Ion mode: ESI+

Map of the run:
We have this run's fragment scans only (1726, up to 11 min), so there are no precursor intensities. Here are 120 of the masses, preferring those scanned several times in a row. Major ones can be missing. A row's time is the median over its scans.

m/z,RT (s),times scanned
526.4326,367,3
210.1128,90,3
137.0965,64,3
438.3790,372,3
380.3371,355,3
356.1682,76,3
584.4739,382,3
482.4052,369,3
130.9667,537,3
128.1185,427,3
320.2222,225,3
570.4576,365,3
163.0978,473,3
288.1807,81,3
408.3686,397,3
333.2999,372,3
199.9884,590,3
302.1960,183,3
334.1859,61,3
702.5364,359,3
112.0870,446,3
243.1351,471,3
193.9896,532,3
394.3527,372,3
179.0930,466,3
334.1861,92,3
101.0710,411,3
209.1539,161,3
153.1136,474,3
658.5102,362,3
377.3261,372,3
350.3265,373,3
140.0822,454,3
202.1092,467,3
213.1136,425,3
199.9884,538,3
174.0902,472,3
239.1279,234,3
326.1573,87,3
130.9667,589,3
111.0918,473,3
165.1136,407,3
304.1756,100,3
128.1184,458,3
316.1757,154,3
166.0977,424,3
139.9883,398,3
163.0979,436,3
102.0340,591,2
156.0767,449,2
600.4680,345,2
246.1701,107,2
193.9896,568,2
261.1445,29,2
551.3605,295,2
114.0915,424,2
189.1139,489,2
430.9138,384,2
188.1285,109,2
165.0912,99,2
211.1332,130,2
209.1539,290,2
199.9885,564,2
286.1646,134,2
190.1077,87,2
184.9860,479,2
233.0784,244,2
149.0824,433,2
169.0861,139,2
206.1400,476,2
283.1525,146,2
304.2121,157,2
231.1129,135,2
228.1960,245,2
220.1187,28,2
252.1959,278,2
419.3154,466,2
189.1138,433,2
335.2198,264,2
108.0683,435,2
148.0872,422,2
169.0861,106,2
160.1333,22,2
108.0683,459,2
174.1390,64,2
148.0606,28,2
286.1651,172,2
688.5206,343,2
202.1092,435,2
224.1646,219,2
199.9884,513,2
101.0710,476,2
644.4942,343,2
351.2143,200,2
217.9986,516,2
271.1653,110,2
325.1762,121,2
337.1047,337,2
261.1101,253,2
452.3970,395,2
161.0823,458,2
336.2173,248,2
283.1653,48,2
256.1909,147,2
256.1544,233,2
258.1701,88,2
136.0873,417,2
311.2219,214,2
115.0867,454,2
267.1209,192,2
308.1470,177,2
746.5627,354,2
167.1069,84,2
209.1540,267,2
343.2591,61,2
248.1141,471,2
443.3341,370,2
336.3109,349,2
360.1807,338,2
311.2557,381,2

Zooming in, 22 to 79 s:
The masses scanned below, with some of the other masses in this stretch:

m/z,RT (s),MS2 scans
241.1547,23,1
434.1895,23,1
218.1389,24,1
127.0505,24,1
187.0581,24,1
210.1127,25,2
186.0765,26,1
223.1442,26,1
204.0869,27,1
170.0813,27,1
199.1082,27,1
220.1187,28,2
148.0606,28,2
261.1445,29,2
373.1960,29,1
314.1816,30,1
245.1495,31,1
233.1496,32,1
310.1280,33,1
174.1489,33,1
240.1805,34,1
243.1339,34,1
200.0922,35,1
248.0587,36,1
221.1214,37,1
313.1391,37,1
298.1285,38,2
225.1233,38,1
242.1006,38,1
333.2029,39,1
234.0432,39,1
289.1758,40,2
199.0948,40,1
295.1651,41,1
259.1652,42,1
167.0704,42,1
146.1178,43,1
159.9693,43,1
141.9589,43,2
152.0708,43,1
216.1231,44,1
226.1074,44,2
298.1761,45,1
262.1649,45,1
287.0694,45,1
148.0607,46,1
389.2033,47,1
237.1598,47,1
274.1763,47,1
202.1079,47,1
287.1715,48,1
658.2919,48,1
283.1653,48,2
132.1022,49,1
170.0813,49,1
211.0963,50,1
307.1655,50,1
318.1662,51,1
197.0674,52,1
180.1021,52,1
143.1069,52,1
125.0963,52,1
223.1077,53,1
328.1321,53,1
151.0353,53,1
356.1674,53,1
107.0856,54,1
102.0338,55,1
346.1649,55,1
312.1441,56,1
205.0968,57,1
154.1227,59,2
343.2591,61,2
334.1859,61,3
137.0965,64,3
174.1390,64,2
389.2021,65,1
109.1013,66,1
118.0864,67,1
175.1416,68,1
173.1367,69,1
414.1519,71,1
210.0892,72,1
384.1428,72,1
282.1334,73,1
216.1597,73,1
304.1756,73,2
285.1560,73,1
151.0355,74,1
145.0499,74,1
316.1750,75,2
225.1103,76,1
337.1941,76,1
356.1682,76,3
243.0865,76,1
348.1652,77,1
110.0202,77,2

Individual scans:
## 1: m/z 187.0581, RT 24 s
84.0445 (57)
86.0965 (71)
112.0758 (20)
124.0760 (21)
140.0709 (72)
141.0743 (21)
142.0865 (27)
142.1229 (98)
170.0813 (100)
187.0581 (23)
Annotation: Low-mass fragments fit 84.0445 C4H6NO+. Possible markers: 84.0445 (glutamate or glutamine fragment). No formula scored well. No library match.

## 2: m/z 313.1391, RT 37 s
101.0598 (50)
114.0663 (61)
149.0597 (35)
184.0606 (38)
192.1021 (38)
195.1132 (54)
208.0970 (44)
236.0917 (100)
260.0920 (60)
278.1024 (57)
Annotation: Ion formula probably C14H21N2O6+. A better scan would help confirm this. Confidence 0.72.
Annotated peaks:
  278.1024 C14H16NO5+ loss of H2O + NH3
  260.0920 C14H14NO4+ loss of 2 H2O + NH3
  236.0917 C12H14NO4+ loss of C2H7NO2
  208.0970 C11H14NO3+
  195.1132 C10H15N2O2+
  192.1021 C11H14NO2+
  184.0606 C8H10NO4+
  149.0597 C9H9O2+
  101.0598 C5H9O2+

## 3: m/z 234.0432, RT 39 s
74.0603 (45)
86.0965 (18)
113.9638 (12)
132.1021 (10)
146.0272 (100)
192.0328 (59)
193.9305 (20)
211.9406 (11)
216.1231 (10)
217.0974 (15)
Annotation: Ion C8H12NO5S+, likely [M+H]+ of C8H11NO5S; structure open. Confidence 0.89. Likely class: Carboxylic acids and derivatives.
Annotated peaks:
  192.0328 C6H10NO4S+ loss of C2H2O
  146.0272 C5H8NO2S+ loss of C3H4O3
  113.9638 C3NO2S+
  86.0965 C5H12N+
  74.0603 C3H8NO+
Chance of each structure for C8H11NO5S [M+H]+:
  3-acetyl-2-methyl-1,3-thiazolidine-2,4-dicarboxylic acid, CC(=O)N1C(C(=O)O)CSC1(C)C(=O)O, p=43%
  3-acetylsulfanyl-2-(2-oxopropanoylamino)propanoic acid, CC(=O)SCC(NC(=O)C(C)=O)C(=O)O, p=4%
  something else, p=53%

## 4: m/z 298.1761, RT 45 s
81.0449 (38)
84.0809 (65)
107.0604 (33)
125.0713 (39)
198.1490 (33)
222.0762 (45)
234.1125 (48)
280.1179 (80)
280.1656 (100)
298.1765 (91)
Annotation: Ion C14H24N3O4+, likely [M+H]+ of C14H23N3O4; structure open. Confidence 0.81.
Annotated peaks:
  298.1765 precursor
  280.1656 C14H22N3O3+ loss of H2O
  234.1125 C13H16NO3+
  198.1490 C11H20NO2+
  125.0713 C6H9N2O+
  107.0604 C6H7N2+
  84.0809 C5H10N+
  81.0449 C4H5N2+
Chance of each structure for C14H23N3O4 [M+H]+:
  O=C(O)CCCCCCC(=O)NC(CO)Cc1cnc[nH]1 (in silico), p=21%
  something else, p=79%

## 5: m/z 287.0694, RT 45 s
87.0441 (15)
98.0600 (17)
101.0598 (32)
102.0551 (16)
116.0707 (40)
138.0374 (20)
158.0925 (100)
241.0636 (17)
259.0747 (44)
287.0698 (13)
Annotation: Ion formula probably C11H15N2O5S+. A better scan would help confirm this. Confidence 0.88.
Annotated peaks:
  287.0698 precursor
  259.0747 C10H15N2O4S+ loss of CO
  241.0636 C10H13N2O3S+ loss of CH2O2
  138.0374 C7H8NS+
  116.0707 C5H10NO2+
  102.0551 C4H8NO2+
  101.0598 C5H9O2+
  98.0600 C5H8NO+
  87.0441 C4H7O2+

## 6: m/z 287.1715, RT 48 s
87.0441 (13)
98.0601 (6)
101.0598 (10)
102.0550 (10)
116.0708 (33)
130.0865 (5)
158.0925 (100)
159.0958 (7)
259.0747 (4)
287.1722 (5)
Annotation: The ion is C12H23N4O4+. Confidence 0.95. Likely class: Carboxylic acids and derivatives. A better scan would help confirm this.
Annotated peaks:
  287.1722 precursor
  158.0925 C6H12N3O2+
  130.0865 C6H12NO2+
  116.0708 C5H10NO2+
  102.0550 C4H8NO2+
  101.0598 C5H9O2+
  98.0601 C5H8NO+
  87.0441 C4H7O2+

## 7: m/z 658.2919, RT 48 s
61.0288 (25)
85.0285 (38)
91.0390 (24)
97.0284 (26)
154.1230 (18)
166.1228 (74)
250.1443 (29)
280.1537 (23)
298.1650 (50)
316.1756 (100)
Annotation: Ion C27H48NO17+, likely [M+H]+ of C27H47NO17; structure open. Confidence 0.87.
Annotated peaks:
  316.1756 C15H26NO6+
  298.1650 C15H24NO5+
  250.1443 C14H20NO3+
  166.1228 C10H16NO+
  154.1230 C9H16NO+
  97.0284 C5H5O2+
  91.0390 C3H7O3+
  85.0285 C4H5O2+
  61.0288 C2H5O2+

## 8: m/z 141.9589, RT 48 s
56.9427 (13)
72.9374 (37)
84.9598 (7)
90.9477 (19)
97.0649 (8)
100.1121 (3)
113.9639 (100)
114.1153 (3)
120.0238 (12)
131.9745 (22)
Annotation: Likely inorganic or metal-containing ion. Confidence 0.80.

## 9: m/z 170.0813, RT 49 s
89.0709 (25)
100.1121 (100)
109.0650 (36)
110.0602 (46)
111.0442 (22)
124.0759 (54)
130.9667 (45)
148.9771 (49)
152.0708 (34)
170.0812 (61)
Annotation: The ion is C8H12NO3+.

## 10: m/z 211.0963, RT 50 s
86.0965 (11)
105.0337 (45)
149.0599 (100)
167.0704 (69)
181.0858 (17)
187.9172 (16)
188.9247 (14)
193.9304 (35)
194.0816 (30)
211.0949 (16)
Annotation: Mass differences fit CH2O to 181.0858. No formula scored well. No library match.

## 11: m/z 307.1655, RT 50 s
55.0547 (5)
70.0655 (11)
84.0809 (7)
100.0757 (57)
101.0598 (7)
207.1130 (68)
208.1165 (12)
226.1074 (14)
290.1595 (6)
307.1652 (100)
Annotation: Ion formula probably C16H23N2O4+. Another ion of the same compound would help confirm this. Confidence 0.71.
Annotated peaks:
  307.1652 precursor
  226.1074 C11H16NO4+ loss of C5H7N
  207.1130 C11H15N2O2+
  101.0598 C5H9O2+
  100.0757 C5H10NO+
  84.0809 C5H10N+
  70.0655 C4H8N+
  55.0547 C4H7+

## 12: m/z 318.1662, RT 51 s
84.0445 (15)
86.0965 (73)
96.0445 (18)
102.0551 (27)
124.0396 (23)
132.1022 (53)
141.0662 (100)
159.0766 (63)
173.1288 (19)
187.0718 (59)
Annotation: [M+H]+ of C13H23N3O6; a weak lead is Gly-Glu-Leu, CC(C)CC(NC(=O)C(CCC(=O)O)NC(=O)CN)C(=O)O or something close to it. Confidence 0.51.
Annotated peaks:
  187.0718 C7H11N2O4+
  173.1288 C8H17N2O2+
  159.0766 C6H11N2O3+
  141.0662 C6H9N2O2+
  132.1022 C6H14NO2+
  124.0396 C6H6NO2+
  102.0551 C4H8NO2+
  96.0445 C5H6NO+
  86.0965 C5H12N+
  84.0445 C4H6NO+
Chance of each structure for C13H23N3O6 [M+H]+:
  Gly-Glu-Leu, CC(C)CC(NC(=O)C(CCC(=O)O)NC(=O)CN)C(=O)O, p=33%
  Gly-Glu-Ile, CCC(C)C(NC(=O)C(CCC(=O)O)NC(=O)CN)C(=O)O, p=9%
  something else, p=58%

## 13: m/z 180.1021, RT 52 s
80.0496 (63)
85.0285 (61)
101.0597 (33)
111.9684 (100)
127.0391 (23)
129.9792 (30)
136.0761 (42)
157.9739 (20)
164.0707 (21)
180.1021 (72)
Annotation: Low-mass fragments fit 136.0761 C8H10NO+, 101.0597 C5H9O2+, 85.0285 C4H5O2+, 80.0496 C5H6N+. Possible markers: 136.0761 (tyrosine immonium). No formula scored well. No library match.

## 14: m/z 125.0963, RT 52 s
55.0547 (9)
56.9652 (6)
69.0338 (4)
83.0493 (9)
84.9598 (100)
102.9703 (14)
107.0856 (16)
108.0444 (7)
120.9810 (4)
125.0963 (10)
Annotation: Ion C8H13O+, likely [M+H]+ of C8H12O; structure open. Much of the strong signal is not assigned to this ion.

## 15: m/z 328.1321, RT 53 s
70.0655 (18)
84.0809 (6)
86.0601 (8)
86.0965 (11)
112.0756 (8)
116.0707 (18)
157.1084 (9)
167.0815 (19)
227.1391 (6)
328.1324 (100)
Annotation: Low-mass fragments fit 167.0815 C8H11N2O2+, 116.0707 C5H10NO2+, 112.0756 C6H10NO+, 86.0965 C5H12N+, 86.0601 C4H8NO+, 84.0809 C5H10N+, 70.0655 C4H8N+. Possible markers: 86.0965 (leucine or isoleucine immonium), 84.0809 (lysine or pipecolate immonium), 70.0655 (proline immonium). No formula scored well. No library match.

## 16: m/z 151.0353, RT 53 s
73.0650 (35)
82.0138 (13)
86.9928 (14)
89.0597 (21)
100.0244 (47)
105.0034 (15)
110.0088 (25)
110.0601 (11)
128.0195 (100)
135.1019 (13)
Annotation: Probably not a sample metabolite as such: magnesium adduct ion, MgC5H7N2O2+. Confidence 0.79.

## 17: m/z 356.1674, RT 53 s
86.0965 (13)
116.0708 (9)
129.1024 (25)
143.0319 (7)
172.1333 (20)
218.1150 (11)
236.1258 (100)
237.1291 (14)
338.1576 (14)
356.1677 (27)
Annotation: Ion formula probably C15H27NNaO7+. A better scan would help confirm this. Confidence 0.70.
Annotated peaks:
  356.1677 precursor
  338.1576 C15H25NNaO6+ loss of H2O
  236.1258 C11H19NNaO3+
  218.1150 C11H17NNaO2+
  172.1333 C9H18NO2+
  143.0319 C4H8NaO4+
  116.0708 C5H10NO2+
  86.0965 C5H12N+

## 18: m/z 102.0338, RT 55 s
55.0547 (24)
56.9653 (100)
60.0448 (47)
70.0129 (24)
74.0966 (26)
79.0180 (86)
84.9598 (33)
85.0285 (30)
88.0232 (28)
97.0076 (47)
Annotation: No formula scored well. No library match.

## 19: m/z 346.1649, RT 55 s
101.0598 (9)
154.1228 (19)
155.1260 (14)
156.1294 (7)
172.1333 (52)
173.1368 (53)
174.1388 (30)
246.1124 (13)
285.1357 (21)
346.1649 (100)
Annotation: Ion formula probably C19H24NO5+. A better scan would help confirm this. Confidence 0.78.
Annotated peaks:
  346.1649 precursor
  285.1357 C17H19NO3+•
  246.1124 C14H16NO3+
  172.1333 C9H18NO2+
  154.1228 C9H16NO+
  101.0598 C5H9O2+

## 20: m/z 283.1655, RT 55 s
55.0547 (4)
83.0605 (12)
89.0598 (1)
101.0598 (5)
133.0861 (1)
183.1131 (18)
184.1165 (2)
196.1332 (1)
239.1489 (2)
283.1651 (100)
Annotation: Ion formula probably C14H23N2O4+. A better scan would help confirm this. Confidence 0.83.
Annotated peaks:
  283.1651 precursor
  196.1332 C11H18NO2+ loss of C3H5NO2
  183.1131 C9H15N2O2+
  101.0598 C5H9O2+
  83.0605 C4H7N2+
  55.0547 C4H7+

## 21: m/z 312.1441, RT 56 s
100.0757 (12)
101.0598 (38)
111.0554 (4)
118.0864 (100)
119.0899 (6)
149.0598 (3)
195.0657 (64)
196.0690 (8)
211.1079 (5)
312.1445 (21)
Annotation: Ion formula probably C15H22NO6+. Confidence 0.66.
Annotated peaks:
  312.1445 precursor
  195.0657 C10H11O4+
  118.0864 C5H12NO2+
  101.0598 C5H9O2+
  100.0757 C5H10NO+

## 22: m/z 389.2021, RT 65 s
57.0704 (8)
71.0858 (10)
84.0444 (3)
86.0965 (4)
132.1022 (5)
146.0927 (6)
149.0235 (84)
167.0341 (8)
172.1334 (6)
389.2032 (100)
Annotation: Ion C16H29N4O7+, likely [M+H]+ of C16H28N4O7; structure open. A better scan would help confirm this. Confidence 0.85.
Annotated peaks:
  389.2032 precursor
  172.1334 C9H18NO2+
  167.0341 C8H7O4+
  149.0235 C8H5O3+
  146.0927 C5H12N3O2+
  132.1022 C6H14NO2+
  86.0965 C5H12N+
  84.0444 C4H6NO+
  71.0858 C5H11+
  57.0704 C4H9+

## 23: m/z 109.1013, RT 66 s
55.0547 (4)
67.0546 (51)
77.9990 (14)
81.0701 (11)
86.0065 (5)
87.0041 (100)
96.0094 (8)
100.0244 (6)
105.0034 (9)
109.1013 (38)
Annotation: The ion is C8H13+. May be an in-source fragment. Much of the strong signal is not assigned to this ion.

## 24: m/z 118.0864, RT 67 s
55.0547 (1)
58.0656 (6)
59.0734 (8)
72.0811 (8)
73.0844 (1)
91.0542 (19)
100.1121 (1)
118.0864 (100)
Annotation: The ion is C5H12NO2+. Confidence 1.00.
Annotated peaks:
  118.0864 precursor
  72.0811 C4H10N+ loss of CH2O2
  58.0656 C3H8N+ loss of C2H4O2
  55.0547 C4H7+ loss of CH5NO2

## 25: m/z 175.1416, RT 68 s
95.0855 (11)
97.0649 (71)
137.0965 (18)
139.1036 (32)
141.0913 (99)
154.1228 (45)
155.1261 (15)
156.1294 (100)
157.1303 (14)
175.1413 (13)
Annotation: No formula scored well. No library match.

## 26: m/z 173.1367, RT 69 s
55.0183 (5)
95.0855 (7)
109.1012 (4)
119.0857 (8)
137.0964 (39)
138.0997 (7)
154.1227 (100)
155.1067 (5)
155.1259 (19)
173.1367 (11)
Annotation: [M+H]+ of C9H17NO2, probably gabapentin, NCC1(CC(=O)O)CCCCC1. Confidence 0.82. Likely class: Carboxylic acids and derivatives. The selected precursor is its M+1 isotope peak.

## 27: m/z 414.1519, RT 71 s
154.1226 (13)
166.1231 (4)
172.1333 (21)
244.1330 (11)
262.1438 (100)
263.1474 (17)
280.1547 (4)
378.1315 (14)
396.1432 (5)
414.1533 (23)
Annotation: Mass differences fit 2 H2O to 378.1315. Low-mass fragments fit 172.1333 C9H18NO2+, 154.1226 C9H16NO+. Ranked ion formulas (unconfirmed): C18H28N3O4S2+ 0.28; C20H25NNaO7+ 0.10. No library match.

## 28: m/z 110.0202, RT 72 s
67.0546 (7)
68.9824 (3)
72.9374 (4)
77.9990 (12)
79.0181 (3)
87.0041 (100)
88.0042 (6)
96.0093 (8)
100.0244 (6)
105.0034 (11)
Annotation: Likely inorganic or metal-containing ion. Confidence 0.91.

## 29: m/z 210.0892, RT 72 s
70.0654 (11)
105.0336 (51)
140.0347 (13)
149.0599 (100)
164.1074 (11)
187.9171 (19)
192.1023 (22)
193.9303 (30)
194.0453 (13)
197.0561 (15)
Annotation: Low-mass fragments fit 140.0347 C6H6NO3+, 70.0654 C4H8N+. No formula scored well. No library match.

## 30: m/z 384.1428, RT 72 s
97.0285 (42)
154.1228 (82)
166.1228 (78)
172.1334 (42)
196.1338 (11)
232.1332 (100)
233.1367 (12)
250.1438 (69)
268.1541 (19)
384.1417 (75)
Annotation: Low-mass fragments fit 172.1334 C9H18NO2+, 166.1228 C10H16NO+, 154.1228 C9H16NO+, 97.0285 C5H5O2+. No formula scored well. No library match.

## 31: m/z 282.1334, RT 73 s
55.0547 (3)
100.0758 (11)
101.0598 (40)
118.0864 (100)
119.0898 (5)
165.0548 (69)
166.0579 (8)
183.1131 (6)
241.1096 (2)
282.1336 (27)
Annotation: Ion formula probably C14H20NO5+. Confidence 0.64.
Annotated peaks:
  282.1336 precursor
  165.0548 C9H9O3+
  118.0864 C5H12NO2+
  101.0598 C5H9O2+
  100.0758 C5H10NO+

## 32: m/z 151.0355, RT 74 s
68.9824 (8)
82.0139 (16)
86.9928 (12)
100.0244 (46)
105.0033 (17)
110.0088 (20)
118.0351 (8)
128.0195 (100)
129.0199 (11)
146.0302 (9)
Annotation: Probably not a sample metabolite as such: magnesium adduct ion, MgC5H7N2O2+. Confidence 0.79.

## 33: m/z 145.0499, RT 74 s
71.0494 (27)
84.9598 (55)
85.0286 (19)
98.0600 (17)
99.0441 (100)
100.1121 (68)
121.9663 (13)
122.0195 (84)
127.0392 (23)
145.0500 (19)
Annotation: The ion is C6H9O4+. Much of the strong signal is not assigned to this ion.

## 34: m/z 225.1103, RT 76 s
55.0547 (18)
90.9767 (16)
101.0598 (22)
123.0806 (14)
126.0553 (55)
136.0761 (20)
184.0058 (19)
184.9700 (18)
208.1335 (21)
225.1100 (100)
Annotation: Low-mass fragments fit 101.0598 C5H9O2+, 55.0547 C4H7+. No formula scored well. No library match.

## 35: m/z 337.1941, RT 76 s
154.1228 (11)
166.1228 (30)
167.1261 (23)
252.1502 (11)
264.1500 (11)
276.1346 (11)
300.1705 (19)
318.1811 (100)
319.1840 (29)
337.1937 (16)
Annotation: Low-mass fragments fit 166.1228 C10H16NO+, 154.1228 C9H16NO+. No formula scored well. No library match.

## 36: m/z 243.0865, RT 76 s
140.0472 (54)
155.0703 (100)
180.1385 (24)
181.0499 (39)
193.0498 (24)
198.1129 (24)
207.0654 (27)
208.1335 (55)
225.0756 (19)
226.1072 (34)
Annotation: [M+H]+ of C11H14O6; a weak lead is 2,3-dihydroxy-1-(4-hydroxy-3,5-dimethoxyphenyl)propan-1-one, COc1cc(C(=O)C(O)CO)cc(OC)c1O or something close to it. Confidence 0.50.
Annotated peaks:
  225.0756 C11H13O5+ loss of H2O
  207.0654 C11H11O4+ loss of 2 H2O
  193.0498 C10H9O4+
  181.0499 C9H9O4+ loss of C2H6O2
  155.0703 C8H11O3+ loss of C3H4O3
  140.0472 C7H8O3+•
Chance of each structure for C11H14O6 [M+H]+:
  2,3-dihydroxy-1-(4-hydroxy-3,5-dimethoxyphenyl)propan-1-one, COc1cc(C(=O)C(O)CO)cc(OC)c1O, p=42%
  something else, p=58%

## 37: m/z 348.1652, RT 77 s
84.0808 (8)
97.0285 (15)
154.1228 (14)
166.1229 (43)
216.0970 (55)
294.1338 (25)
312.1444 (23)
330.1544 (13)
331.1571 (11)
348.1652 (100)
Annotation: Ion C15H26NO8+, likely [M+H]+ of C15H25NO8; structure open. A better scan would help confirm this. Confidence 0.88.
Annotated peaks:
  348.1652 precursor
  330.1544 C15H24NO7+ loss of H2O
  312.1444 C15H22NO6+ loss of 2 H2O
  294.1338 C15H20NO5+ loss of 3 H2O
  166.1229 C10H16NO+
  154.1228 C9H16NO+
  97.0285 C5H5O2+
  84.0808 C5H10N+
Chance of each structure for C15H25NO8 [M+H]+:
  O=C(O)CC1(CNC(=O)C2OC(O)C(O)C(O)C2O)CCCCC1 (in silico), p=11%
  something else, p=89%

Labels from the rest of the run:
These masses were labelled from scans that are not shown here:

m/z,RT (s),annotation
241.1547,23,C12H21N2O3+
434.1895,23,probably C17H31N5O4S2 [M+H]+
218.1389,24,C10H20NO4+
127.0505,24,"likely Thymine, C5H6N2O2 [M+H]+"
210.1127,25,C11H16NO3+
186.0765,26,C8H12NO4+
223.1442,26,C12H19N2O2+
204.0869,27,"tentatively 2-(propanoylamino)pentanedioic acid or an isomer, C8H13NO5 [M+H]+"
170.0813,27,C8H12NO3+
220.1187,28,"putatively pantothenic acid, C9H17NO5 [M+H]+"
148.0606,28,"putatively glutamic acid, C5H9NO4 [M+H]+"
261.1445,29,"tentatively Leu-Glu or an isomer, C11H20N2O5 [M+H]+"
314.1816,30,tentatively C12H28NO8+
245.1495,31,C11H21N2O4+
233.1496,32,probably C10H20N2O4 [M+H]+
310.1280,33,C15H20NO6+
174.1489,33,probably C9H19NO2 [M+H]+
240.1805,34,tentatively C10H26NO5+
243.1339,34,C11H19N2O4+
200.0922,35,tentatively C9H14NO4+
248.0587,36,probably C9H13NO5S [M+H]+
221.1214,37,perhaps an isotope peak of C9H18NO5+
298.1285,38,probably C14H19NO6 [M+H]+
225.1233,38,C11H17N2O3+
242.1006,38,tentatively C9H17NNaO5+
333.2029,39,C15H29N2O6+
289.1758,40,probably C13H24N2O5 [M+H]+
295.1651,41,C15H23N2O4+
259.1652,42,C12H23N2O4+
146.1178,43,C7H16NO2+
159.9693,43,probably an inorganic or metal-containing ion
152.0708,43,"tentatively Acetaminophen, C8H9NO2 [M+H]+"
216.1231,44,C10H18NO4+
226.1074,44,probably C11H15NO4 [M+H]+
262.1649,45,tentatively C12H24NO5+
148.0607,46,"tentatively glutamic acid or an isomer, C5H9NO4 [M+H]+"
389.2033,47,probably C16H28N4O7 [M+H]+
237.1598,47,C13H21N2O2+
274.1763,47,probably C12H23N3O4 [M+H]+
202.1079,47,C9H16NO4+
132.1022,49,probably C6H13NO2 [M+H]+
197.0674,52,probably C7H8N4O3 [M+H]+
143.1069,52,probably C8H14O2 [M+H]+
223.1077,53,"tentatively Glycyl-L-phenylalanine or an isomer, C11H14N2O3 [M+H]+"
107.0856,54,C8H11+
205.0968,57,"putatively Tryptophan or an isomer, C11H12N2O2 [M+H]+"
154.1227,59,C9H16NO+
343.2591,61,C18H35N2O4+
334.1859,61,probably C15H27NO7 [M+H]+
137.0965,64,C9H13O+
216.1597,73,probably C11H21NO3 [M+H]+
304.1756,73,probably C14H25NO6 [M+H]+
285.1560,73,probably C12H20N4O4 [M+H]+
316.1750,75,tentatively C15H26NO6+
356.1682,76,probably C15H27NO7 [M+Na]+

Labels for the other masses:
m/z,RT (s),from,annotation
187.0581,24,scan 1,unknown
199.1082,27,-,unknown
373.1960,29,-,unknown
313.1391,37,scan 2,tentatively C14H21N2O6+
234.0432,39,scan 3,probably C8H11NO5S [M+H]+
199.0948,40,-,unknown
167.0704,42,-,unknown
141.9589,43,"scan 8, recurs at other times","probably an inorganic or metal-containing ion (perhaps background, or a peak's tail)"
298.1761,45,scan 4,probably C14H23N3O4 [M+H]+
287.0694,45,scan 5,tentatively C11H15N2O5S+
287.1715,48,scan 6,probably C12H23N4O4+
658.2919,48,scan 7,probably C27H47NO17 [M+H]+
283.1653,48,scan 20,tentatively C14H23N2O4+
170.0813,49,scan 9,probably C8H12NO3+
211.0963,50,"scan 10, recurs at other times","unknown (perhaps background, or a peak's tail)"
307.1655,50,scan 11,tentatively C16H23N2O4+
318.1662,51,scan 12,"tentatively Gly-Glu-Leu or an isomer, C13H23N3O6 [M+H]+"
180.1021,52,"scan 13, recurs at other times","unknown (perhaps background, or a peak's tail)"
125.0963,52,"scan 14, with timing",probably [M+H-H2O]+ of the molecule that gives 143.1069 (C8H14O2)
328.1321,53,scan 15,unknown
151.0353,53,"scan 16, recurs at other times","probably a magnesium adduct ion (perhaps background, or a peak's tail)"
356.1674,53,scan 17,tentatively C15H27NNaO7+
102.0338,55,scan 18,unknown
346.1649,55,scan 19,tentatively C19H24NO5+
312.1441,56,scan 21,tentatively C15H22NO6+
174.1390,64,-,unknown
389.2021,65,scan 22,probably C16H28N4O7 [M+H]+
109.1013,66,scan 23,probably C8H13+ (the spectrum may be mixed)
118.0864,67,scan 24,C5H12NO2+
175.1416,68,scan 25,unknown
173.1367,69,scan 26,perhaps an isotope peak of C9H18NO2+
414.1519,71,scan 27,unknown
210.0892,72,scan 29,unknown
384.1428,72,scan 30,unknown
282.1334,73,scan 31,tentatively C14H20NO5+
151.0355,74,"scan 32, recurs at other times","probably a magnesium adduct ion (perhaps background, or a peak's tail)"
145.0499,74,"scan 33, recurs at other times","probably C6H9O4+ (the spectrum may be mixed) (perhaps background, or a peak's tail)"
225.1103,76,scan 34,unknown
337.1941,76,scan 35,unknown
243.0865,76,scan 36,"tentatively 2,3-dihydroxy-1-(4-hydroxy-3,5-dimethoxyphenyl)propan-1-one or an isomer, C11H14O6 [M+H]+"
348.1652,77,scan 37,probably C15H25NO8 [M+H]+
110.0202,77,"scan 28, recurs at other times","probably an inorganic or metal-containing ion (perhaps background, or a peak's tail)"

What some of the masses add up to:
- At 52 s, 2 masses probably come from one molecule, C8H14O2: 143.1069 [M+H]+ and 125.0963 [M+H-H2O]+.